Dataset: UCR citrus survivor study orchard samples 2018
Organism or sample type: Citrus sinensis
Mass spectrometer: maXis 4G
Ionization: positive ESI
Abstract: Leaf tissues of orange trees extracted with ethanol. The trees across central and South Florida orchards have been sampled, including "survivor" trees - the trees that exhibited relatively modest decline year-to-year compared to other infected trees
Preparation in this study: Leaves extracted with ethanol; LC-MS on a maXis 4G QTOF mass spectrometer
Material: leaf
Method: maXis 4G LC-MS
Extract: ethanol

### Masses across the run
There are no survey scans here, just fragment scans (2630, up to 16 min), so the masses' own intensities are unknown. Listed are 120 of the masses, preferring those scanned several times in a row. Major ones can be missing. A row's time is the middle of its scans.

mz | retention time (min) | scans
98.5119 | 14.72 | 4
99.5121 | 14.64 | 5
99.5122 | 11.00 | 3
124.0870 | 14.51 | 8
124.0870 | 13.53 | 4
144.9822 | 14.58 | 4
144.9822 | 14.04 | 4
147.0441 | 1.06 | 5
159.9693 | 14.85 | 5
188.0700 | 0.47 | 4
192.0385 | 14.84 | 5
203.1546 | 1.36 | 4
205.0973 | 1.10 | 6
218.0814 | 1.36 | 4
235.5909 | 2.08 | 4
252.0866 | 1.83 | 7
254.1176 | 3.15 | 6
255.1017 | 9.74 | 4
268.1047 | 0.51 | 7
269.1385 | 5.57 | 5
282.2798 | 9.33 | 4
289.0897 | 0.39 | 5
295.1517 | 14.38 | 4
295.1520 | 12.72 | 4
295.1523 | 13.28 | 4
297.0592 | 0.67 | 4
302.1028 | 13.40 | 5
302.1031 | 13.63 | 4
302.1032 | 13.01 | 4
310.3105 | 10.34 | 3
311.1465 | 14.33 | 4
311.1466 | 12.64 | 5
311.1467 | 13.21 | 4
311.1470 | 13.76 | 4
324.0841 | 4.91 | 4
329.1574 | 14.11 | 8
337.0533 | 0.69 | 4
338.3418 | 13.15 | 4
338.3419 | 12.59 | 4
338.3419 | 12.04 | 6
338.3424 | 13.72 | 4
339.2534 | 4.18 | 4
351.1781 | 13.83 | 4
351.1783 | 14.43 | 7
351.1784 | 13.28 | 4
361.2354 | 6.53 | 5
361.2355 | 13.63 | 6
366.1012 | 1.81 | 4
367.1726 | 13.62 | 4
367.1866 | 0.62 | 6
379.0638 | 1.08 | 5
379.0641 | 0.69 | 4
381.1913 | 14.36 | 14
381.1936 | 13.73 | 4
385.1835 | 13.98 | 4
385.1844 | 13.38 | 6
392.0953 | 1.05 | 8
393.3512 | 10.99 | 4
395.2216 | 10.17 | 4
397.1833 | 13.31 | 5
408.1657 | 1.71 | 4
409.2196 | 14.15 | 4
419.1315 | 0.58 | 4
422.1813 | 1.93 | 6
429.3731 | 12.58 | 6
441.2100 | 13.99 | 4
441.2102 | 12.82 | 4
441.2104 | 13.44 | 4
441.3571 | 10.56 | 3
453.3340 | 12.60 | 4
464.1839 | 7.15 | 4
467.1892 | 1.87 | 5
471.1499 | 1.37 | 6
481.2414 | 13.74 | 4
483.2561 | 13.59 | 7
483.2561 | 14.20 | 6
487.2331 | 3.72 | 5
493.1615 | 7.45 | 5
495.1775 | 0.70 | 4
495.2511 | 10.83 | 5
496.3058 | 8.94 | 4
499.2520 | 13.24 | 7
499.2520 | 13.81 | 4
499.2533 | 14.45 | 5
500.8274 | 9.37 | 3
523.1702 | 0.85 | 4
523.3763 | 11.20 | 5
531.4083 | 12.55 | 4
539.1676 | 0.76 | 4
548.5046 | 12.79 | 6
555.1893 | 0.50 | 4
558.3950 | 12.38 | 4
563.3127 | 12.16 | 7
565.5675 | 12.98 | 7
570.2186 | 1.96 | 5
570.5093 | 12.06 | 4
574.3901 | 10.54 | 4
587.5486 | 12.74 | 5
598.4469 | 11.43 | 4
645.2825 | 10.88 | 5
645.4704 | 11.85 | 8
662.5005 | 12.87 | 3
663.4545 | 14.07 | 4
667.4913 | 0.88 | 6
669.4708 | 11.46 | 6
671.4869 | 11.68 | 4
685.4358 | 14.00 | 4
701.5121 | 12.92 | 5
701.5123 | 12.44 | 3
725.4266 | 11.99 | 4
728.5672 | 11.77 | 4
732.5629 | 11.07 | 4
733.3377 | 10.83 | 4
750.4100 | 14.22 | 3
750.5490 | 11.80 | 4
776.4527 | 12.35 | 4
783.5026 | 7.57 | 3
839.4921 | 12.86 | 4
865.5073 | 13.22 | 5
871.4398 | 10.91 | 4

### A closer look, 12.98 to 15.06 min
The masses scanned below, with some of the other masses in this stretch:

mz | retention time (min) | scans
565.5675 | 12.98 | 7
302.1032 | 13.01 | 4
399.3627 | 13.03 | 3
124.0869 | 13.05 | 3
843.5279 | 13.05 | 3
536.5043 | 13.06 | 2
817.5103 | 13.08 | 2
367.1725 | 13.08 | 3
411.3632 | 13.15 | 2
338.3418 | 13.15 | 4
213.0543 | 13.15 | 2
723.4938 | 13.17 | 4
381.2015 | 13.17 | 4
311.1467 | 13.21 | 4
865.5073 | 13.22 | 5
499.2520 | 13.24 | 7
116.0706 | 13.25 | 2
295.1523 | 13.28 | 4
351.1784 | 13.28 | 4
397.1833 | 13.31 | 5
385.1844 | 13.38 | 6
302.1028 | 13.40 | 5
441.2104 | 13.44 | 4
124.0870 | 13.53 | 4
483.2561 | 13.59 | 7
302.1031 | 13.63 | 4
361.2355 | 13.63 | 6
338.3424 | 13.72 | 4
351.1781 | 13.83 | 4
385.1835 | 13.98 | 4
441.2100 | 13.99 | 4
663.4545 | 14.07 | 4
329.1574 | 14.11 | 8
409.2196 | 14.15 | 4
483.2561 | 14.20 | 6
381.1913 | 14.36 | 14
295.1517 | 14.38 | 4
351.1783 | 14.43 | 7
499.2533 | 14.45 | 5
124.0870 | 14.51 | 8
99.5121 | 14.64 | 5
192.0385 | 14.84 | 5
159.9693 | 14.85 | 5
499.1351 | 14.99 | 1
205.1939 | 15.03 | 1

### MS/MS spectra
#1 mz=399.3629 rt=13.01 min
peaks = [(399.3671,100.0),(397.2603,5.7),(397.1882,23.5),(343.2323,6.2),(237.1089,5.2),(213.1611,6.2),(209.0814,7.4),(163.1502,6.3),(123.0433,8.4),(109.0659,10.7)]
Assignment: Formula: undetermined. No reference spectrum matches.

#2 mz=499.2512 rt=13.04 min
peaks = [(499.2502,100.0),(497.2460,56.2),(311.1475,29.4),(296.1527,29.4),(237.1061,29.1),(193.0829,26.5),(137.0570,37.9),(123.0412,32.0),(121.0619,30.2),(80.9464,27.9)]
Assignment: Formula: undetermined. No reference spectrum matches.

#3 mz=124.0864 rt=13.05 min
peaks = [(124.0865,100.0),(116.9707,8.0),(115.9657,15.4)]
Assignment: Tentative composition C6H10N3+.

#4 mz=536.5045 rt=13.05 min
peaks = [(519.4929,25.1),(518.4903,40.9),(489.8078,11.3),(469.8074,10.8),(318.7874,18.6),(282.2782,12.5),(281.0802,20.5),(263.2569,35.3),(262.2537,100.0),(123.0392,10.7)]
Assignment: Ion C34H66NO3+, likely [M+H]+ of C34H65NO3; structure open.

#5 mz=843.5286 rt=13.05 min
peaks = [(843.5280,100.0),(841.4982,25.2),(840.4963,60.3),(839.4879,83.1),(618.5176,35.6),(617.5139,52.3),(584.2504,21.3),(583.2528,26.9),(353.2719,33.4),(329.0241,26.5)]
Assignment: Formula: undetermined. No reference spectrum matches.

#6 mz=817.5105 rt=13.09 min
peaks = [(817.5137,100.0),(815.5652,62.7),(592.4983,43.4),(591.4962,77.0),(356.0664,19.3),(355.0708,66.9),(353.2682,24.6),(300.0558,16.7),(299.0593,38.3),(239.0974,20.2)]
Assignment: Tentative composition C46H73O12+. This ion alone may not settle the call.

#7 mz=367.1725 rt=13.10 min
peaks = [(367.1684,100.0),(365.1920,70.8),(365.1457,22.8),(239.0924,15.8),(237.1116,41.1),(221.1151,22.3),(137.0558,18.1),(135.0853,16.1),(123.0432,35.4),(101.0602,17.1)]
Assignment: Mass differences fit C6H10O4 to 221.1151. Small ions: 101.0602 C5H9O2+. Formula: undetermined. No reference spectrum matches.

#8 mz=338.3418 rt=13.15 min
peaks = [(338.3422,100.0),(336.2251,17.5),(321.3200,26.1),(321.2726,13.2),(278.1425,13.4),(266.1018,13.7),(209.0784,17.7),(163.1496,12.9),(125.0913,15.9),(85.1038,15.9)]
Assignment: Tentative composition C22H44NO+. A better scan would help confirm this.

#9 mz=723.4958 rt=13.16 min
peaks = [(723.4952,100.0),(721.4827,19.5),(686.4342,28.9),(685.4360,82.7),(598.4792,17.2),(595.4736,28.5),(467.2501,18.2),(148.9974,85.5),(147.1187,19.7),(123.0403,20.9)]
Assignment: Tentative composition C39H73NaO8P+. A better scan would help confirm this.

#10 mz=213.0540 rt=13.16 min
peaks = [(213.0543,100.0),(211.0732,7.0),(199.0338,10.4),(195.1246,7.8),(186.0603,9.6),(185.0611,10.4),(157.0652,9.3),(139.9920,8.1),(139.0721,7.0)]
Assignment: Tentative composition C13H9O3+. A better scan would help confirm this.

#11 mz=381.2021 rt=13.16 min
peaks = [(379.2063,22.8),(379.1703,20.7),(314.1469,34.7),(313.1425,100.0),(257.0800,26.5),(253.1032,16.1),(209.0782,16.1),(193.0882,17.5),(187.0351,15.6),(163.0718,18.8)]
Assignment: Tentative composition C22H30NaO4+. A better scan would help confirm this.

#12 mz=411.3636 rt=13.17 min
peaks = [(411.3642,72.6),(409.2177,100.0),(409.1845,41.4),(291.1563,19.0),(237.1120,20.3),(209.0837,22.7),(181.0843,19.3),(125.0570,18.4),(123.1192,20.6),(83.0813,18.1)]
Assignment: Tentative composition C29H47O+. A better scan would help confirm this. Much of the strong signal is not assigned to this ion.

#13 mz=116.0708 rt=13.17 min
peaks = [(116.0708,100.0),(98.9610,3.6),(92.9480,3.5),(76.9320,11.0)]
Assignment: The ion is C5H10NO2+.

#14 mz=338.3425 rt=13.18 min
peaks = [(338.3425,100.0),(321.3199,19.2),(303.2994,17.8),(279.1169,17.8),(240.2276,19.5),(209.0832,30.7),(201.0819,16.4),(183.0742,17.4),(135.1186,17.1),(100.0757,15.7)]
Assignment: Tentative composition C22H44NO+. A better scan would help confirm this. Much of the strong signal is not assigned to this ion.

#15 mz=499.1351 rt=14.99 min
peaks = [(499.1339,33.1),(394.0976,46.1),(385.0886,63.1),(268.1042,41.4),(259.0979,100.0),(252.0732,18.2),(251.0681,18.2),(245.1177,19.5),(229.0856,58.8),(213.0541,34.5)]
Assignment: Candidate ion formulas, none certain: C25H27N2O5S2+ 0.18. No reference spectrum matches.

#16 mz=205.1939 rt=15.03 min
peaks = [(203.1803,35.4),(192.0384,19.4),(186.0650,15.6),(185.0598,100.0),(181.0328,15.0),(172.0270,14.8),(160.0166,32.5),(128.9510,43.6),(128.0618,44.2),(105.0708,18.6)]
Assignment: Formula: undetermined. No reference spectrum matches.

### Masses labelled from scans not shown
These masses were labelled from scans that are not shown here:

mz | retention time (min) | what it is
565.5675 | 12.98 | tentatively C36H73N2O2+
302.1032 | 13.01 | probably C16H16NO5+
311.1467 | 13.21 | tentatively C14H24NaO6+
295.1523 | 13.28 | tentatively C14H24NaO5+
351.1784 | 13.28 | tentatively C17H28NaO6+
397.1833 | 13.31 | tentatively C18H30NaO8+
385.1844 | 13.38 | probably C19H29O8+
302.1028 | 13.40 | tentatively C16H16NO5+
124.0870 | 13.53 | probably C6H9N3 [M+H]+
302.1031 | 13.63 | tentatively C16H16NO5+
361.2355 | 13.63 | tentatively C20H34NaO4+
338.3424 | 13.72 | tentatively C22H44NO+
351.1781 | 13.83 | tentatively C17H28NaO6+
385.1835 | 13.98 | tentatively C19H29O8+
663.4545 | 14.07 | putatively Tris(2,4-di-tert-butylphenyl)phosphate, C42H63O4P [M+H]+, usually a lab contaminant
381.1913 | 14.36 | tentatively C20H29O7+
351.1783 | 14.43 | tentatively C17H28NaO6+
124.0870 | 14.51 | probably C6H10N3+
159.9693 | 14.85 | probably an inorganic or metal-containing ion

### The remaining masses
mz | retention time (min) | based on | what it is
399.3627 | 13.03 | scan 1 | unknown
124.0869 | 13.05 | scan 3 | tentatively C6H10N3+
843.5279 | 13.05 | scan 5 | unknown
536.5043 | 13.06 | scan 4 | probably C34H65NO3 [M+H]+
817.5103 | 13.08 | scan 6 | tentatively C46H73O12+
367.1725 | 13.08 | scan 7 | unknown
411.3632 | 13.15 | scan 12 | tentatively C29H47O+ (the spectrum may be mixed)
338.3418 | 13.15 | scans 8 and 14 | tentatively C22H44NO+
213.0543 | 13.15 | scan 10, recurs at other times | tentatively C13H9O3+ (perhaps background, or a peak's tail)
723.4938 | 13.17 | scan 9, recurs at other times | tentatively C39H73NaO8P+ (perhaps background, or a peak's tail)
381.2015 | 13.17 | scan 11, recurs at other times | tentatively C22H30NaO4+ (perhaps background, or a peak's tail)
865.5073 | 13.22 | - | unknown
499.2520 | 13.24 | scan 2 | unknown
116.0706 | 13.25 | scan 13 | probably C5H10NO2+
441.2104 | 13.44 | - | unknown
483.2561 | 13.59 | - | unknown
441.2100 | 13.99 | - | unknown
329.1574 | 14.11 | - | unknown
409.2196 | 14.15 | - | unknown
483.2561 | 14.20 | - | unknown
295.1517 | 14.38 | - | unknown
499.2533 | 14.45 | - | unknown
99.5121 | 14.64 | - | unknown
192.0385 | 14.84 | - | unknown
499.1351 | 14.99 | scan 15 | unknown
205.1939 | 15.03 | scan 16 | unknown